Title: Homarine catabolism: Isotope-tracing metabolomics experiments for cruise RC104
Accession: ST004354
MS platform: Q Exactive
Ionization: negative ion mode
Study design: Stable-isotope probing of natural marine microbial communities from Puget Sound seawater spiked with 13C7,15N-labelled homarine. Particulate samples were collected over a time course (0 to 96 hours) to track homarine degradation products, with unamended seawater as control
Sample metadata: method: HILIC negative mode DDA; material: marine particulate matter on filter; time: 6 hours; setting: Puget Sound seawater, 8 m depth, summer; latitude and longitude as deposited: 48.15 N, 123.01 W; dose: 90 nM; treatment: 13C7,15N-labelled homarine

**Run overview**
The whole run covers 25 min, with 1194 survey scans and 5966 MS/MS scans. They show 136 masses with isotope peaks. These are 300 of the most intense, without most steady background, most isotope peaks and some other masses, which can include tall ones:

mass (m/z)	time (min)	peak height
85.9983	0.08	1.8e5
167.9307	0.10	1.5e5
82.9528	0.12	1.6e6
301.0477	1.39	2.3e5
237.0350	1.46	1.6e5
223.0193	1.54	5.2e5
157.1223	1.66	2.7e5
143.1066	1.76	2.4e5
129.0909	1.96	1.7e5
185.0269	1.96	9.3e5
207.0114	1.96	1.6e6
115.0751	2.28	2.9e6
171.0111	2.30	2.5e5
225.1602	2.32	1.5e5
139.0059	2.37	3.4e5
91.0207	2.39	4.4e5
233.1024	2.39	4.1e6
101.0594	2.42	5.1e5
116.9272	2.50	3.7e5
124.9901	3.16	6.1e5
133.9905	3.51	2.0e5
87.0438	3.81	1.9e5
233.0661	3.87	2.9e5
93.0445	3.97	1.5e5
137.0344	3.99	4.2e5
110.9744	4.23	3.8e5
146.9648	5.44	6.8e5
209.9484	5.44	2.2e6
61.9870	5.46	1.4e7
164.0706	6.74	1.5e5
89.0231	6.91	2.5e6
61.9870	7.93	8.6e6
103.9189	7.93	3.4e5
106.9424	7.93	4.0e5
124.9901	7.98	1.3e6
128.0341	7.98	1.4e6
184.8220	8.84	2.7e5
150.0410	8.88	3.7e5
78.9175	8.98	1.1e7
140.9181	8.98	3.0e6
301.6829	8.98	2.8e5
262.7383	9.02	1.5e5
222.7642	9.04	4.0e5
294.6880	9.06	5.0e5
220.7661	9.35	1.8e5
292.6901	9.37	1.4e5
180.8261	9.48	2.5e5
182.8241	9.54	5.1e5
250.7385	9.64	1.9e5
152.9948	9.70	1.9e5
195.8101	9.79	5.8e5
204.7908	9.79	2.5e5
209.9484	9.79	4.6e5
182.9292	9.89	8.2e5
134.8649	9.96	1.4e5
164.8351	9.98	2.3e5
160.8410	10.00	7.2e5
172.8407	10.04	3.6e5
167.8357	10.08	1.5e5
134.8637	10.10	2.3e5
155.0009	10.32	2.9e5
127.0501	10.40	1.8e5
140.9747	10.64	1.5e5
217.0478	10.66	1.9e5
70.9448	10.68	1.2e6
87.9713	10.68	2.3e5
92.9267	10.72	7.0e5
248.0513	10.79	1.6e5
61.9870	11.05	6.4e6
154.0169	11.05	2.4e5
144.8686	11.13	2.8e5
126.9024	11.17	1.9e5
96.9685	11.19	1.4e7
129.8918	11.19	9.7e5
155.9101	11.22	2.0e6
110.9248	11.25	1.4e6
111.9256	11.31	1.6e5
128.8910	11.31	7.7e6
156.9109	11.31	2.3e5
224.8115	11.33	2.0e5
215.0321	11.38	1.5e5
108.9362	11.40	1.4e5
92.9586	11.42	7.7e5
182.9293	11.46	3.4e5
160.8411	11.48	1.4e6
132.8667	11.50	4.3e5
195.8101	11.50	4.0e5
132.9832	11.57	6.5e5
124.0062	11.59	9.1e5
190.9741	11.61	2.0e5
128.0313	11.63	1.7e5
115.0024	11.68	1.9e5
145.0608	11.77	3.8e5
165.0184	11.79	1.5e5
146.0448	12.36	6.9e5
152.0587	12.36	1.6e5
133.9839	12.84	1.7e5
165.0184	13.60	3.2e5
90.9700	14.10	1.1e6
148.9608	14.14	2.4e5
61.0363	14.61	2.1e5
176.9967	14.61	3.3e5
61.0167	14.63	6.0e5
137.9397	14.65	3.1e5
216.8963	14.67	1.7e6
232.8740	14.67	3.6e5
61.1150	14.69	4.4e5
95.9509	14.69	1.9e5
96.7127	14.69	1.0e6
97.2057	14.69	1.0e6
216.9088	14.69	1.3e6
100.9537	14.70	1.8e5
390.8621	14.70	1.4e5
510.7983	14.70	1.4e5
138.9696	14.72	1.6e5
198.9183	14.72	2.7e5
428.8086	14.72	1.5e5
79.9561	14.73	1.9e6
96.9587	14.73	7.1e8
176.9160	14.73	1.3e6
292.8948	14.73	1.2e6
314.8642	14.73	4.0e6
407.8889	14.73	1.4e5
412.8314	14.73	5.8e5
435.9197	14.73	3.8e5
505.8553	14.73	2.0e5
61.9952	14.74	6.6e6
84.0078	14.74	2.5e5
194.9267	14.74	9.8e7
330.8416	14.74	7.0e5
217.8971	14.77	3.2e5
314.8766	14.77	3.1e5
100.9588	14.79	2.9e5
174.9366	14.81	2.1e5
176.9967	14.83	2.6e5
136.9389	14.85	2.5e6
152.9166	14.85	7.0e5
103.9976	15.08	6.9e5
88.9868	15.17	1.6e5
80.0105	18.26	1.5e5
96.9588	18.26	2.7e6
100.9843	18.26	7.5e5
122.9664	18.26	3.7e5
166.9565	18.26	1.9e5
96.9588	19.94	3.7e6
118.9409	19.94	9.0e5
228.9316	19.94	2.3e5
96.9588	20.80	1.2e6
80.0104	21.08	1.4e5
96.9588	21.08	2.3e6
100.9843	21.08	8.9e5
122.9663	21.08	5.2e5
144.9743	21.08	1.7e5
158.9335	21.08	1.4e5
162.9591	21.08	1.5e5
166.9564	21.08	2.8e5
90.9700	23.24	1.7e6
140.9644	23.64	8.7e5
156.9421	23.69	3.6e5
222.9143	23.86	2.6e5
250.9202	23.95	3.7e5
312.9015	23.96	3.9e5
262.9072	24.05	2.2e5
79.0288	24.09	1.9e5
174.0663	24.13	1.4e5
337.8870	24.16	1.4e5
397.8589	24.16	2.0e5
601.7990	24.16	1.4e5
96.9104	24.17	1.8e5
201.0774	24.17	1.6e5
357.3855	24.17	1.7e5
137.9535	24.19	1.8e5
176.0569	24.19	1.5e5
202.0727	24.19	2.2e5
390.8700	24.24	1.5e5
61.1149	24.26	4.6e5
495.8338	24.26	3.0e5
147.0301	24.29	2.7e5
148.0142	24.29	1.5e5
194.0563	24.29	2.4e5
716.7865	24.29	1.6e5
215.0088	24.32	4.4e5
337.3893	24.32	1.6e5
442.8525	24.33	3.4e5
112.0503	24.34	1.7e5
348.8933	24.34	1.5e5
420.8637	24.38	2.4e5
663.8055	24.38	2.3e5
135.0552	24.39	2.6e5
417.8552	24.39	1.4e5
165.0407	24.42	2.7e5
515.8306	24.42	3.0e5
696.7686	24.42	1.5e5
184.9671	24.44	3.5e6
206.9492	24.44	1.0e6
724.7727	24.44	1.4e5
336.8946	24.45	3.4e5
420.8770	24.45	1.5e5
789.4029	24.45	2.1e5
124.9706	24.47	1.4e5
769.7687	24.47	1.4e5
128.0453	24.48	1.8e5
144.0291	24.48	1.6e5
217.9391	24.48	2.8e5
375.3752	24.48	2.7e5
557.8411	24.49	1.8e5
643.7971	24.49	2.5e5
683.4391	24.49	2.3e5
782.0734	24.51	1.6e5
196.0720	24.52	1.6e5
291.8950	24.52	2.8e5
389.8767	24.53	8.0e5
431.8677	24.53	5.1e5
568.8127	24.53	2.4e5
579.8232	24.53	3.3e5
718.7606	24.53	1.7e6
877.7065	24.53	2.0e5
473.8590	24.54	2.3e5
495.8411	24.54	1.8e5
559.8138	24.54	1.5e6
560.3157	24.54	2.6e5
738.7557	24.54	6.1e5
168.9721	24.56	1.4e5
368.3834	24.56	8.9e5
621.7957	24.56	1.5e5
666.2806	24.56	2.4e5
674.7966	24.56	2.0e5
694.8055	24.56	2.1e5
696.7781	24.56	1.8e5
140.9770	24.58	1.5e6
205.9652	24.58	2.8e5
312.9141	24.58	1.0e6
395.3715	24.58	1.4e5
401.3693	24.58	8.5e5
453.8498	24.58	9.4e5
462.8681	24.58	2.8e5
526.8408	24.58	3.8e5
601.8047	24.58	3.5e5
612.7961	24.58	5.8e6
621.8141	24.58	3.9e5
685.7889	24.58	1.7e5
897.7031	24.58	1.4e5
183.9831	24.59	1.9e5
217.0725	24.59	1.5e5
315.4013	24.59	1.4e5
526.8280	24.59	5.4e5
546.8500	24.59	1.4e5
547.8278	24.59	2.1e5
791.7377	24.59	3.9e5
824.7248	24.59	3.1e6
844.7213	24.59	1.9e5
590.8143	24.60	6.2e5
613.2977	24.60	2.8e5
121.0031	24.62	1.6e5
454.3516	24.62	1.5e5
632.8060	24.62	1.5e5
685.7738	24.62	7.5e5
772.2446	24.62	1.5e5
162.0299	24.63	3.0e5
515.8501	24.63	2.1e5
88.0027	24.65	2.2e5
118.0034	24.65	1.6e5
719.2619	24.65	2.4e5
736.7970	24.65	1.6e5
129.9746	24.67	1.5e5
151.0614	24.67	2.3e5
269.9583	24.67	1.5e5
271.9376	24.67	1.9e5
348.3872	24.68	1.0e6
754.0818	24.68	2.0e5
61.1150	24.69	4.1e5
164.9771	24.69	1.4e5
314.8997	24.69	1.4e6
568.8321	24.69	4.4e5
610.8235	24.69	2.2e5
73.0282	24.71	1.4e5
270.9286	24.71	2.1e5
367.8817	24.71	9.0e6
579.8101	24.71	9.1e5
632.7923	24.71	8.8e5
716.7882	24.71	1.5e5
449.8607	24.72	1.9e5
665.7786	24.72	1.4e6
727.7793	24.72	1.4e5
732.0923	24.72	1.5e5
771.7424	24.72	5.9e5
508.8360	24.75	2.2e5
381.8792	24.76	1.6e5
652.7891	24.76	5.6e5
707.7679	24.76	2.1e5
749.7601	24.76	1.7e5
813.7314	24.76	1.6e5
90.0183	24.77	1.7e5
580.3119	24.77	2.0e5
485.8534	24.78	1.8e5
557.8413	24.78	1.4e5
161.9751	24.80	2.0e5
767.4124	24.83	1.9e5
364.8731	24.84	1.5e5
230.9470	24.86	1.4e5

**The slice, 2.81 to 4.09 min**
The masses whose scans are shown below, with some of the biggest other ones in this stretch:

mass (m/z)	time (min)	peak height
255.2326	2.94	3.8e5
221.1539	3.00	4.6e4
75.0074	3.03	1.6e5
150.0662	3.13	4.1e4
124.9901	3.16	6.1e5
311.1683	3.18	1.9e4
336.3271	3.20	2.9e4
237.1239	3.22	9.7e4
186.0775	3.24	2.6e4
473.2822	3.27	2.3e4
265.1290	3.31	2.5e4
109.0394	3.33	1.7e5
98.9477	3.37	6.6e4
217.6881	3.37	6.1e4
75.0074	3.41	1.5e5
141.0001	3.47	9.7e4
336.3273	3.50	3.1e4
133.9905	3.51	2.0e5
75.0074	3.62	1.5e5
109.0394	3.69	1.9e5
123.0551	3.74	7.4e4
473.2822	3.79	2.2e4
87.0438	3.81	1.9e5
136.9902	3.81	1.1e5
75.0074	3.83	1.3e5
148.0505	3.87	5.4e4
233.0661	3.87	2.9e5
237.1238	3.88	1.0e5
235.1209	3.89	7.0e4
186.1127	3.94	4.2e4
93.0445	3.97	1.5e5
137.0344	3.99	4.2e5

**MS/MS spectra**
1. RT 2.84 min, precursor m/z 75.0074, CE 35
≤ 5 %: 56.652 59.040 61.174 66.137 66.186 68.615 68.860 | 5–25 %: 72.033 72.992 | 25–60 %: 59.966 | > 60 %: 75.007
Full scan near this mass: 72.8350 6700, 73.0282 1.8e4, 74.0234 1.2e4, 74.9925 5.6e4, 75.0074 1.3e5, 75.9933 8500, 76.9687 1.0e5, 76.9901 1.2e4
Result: Likely inorganic or metal-containing ion. A better scan would help confirm this.

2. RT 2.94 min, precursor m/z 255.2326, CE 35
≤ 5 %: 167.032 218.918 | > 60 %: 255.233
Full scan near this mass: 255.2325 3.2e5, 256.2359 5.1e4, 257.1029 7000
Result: Ion formula C16H31O2-; adduct and structure open.

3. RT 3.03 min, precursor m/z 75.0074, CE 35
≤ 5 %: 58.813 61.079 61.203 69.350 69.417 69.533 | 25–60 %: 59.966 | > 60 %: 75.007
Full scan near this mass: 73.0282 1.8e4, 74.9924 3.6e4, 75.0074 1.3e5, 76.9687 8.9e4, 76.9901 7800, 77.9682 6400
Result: Likely inorganic or metal-containing ion. A better scan would help confirm this.

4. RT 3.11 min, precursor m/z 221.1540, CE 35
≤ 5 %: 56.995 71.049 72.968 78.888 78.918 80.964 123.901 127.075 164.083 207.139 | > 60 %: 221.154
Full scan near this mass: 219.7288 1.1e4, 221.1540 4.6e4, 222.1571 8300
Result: Best ion formula, uncertain: C14H21O2-. A better scan would help confirm this.

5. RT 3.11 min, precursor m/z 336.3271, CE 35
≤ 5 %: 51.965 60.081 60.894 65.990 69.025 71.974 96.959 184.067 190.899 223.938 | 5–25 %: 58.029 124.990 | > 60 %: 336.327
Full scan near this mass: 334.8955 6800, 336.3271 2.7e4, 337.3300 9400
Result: Best ion formula, uncertain: C22H42NO-. A better scan would help confirm this.

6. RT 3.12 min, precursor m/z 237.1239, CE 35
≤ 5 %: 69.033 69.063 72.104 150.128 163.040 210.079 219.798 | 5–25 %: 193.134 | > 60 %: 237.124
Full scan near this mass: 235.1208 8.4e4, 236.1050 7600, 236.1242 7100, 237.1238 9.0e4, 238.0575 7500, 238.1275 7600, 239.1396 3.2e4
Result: Best ion formula, uncertain: C12H17N2O3-.

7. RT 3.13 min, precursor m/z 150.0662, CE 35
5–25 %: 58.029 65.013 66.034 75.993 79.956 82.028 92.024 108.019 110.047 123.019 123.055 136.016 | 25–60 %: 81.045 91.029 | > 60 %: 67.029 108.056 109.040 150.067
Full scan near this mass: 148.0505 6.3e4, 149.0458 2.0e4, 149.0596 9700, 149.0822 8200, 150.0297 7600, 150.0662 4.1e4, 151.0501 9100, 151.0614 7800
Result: Losses from the precursor: HCN to 123.055, C2H2O to 108.056.

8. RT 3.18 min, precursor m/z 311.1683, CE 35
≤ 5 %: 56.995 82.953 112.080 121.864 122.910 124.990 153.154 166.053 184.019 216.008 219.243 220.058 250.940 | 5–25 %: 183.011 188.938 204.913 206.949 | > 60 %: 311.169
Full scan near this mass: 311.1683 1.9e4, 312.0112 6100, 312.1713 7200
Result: Likely formula C17H28O3S ([M-H]-, ion C17H27O3S-).

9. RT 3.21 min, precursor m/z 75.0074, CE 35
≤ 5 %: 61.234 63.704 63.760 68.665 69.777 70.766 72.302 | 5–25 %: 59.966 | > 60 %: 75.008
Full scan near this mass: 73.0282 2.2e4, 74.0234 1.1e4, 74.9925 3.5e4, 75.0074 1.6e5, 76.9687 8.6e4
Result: Likely inorganic or metal-containing ion. A better scan would help confirm this.

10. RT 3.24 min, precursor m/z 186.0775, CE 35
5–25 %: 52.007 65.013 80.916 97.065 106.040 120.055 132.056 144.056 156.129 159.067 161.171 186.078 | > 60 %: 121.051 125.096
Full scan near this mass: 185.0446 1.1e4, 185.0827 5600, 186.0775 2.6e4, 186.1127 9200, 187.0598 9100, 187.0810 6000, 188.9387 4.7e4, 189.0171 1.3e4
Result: Losses from the precursor: HCN to 159.067. Fragments with one fitting formula: 159.067 C7H11O4-.

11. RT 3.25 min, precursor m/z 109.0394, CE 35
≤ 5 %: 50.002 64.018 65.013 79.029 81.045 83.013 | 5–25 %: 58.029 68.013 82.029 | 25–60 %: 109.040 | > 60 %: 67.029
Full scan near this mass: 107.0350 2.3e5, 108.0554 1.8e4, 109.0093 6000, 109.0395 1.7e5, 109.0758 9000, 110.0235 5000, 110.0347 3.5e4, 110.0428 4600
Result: Losses from the precursor: HCN to 82.029, C2H2O to 67.029.

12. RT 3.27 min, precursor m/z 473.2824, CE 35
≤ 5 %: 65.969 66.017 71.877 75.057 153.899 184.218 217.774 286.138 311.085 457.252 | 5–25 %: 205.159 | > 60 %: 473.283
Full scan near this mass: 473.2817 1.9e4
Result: Best ion formula, uncertain: C28H42O4P-. A better scan would help confirm this.

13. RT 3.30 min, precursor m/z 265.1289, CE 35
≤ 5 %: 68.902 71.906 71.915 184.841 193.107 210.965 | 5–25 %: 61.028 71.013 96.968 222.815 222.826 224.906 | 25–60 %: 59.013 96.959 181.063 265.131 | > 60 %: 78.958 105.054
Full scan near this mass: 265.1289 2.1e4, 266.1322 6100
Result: Likely formula C11H22O7 ([M-H]-, ion C11H21O7-).

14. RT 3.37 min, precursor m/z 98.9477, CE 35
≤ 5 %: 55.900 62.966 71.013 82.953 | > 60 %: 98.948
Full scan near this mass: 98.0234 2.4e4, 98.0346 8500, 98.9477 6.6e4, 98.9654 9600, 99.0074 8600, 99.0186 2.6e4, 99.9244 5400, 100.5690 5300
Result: Likely inorganic or metal-containing ion.

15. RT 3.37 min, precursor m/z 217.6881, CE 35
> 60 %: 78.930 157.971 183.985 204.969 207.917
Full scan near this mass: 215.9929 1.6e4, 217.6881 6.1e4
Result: Likely inorganic or metal-containing ion.

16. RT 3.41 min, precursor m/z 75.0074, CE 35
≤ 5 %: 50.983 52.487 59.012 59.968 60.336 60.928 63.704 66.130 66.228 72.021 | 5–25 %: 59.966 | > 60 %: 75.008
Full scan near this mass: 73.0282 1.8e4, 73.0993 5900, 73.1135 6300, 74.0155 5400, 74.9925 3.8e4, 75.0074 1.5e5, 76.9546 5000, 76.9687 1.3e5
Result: Likely inorganic or metal-containing ion.

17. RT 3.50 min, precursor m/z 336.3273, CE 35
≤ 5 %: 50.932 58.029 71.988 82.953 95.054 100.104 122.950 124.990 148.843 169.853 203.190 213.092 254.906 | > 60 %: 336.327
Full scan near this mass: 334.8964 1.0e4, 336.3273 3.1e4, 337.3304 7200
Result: Ion formula C22H42NO-; adduct and structure open. A better scan would help confirm this.

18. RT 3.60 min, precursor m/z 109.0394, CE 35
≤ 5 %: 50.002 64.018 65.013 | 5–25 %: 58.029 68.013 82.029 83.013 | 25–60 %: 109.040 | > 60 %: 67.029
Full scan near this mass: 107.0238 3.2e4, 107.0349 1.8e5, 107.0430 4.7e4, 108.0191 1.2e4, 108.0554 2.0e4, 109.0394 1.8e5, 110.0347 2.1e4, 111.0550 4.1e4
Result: Losses from the precursor: HCN to 82.029, C2H2O to 67.029.

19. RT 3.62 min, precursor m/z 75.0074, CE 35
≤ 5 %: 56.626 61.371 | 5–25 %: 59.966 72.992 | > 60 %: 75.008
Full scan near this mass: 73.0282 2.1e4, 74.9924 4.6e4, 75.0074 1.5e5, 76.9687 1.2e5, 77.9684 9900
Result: Likely inorganic or metal-containing ion. A better scan would help confirm this.

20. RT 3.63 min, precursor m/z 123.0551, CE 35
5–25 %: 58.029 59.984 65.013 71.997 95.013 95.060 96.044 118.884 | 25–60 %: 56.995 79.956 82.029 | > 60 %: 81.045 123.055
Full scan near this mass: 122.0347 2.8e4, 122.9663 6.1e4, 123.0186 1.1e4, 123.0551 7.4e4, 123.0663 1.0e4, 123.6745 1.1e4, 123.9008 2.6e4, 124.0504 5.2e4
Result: Losses from the precursor: C2H2O to 81.045. The spectrum may be mixed.

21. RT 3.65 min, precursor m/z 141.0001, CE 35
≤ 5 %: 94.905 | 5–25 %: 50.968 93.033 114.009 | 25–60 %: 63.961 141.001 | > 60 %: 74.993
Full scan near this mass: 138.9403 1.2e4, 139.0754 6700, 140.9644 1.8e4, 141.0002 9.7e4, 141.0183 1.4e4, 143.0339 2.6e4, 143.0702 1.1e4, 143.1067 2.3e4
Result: Likely inorganic or metal-containing ion. A better scan would help confirm this.

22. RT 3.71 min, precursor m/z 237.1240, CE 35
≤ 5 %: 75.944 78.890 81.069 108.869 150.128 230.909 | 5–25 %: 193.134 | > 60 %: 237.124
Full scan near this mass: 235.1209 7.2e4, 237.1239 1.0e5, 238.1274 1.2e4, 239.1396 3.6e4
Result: Ion formula C12H17N2O3-; adduct and structure open. A better scan would help confirm this.

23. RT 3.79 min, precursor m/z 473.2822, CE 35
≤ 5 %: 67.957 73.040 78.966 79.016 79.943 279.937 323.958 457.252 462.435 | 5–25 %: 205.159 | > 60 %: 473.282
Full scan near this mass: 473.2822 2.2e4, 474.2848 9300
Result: Best ion formula, uncertain: C28H42O4P-.

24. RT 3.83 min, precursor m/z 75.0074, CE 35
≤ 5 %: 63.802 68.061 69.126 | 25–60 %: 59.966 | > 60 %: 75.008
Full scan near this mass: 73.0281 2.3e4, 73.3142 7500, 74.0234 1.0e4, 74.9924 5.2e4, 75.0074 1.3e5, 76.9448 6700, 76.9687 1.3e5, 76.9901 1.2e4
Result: Likely inorganic or metal-containing ion. A better scan would help confirm this.

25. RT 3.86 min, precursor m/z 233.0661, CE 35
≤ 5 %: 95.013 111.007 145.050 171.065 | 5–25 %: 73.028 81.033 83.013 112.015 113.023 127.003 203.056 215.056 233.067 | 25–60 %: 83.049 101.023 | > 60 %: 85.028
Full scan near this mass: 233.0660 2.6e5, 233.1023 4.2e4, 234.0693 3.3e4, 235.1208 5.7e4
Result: Best ion formula, uncertain: C9H13O7-.

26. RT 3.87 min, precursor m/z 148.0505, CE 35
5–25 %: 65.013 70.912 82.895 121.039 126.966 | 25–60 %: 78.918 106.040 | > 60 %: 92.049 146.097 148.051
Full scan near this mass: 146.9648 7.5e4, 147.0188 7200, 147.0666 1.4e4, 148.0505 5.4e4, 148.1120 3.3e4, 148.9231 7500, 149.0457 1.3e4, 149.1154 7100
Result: Losses from the precursor: HCN to 121.039, C2H2O to 106.040.

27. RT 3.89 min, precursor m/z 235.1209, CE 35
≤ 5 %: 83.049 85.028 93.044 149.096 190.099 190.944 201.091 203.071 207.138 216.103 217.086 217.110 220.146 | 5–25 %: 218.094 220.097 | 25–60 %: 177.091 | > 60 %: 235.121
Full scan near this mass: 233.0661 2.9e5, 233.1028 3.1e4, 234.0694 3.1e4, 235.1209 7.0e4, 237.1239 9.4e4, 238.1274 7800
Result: Losses from the precursor: NH3 to 218.094, H2O to 217.110.

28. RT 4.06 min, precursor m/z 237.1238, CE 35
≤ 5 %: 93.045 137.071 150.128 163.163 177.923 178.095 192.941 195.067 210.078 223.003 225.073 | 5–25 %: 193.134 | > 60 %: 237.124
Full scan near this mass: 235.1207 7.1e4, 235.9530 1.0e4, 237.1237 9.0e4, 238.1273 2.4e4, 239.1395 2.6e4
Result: Best ion formula, uncertain: C12H17N2O3-. A better scan would help confirm this.

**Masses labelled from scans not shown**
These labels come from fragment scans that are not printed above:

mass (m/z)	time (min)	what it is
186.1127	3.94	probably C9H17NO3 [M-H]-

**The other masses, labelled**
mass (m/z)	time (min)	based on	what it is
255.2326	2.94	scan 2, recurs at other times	probably C16H31O2- (perhaps background, or a peak's tail)
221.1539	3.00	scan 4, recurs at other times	tentatively C14H21O2- (perhaps background, or a peak's tail)
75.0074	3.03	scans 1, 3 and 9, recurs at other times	probably an inorganic or metal-containing ion (perhaps background, or a peak's tail)
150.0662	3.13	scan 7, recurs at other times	unassigned (perhaps background, or a peak's tail)
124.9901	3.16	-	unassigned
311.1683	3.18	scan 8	probably C17H28O3S [M-H]-
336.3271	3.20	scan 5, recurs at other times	tentatively C22H42NO- (perhaps background, or a peak's tail)
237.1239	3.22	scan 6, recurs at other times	tentatively C12H17N2O3- (perhaps background, or a peak's tail)
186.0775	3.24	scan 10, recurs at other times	unassigned (perhaps background, or a peak's tail)
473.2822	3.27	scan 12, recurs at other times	tentatively C28H42O4P- (perhaps background, or a peak's tail)
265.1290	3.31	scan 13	probably C11H22O7 [M-H]-
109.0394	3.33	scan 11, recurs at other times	unassigned (perhaps background, or a peak's tail)
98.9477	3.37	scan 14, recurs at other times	probably an inorganic or metal-containing ion (perhaps background, or a peak's tail)
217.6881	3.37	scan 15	probably an inorganic or metal-containing ion
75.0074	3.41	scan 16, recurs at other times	probably an inorganic or metal-containing ion (perhaps background, or a peak's tail)
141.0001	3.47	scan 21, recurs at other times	probably an inorganic or metal-containing ion (perhaps background, or a peak's tail)
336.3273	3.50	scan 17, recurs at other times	probably C22H42NO- (perhaps background, or a peak's tail)
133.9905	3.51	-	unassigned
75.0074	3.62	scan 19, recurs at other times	probably an inorganic or metal-containing ion (perhaps background, or a peak's tail)
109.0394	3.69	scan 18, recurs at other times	unassigned (perhaps background, or a peak's tail)
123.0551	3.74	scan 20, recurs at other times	unassigned (perhaps background, or a peak's tail)
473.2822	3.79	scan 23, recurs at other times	tentatively C28H42O4P- (perhaps background, or a peak's tail)
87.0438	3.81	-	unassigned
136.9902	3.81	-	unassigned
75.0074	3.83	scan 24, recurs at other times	probably an inorganic or metal-containing ion (perhaps background, or a peak's tail)
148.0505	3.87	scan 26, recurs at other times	unassigned (perhaps background, or a peak's tail)
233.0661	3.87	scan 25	tentatively C9H13O7-
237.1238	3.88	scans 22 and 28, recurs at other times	probably C12H17N2O3- (perhaps background, or a peak's tail)
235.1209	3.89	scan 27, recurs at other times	unassigned (perhaps background, or a peak's tail)
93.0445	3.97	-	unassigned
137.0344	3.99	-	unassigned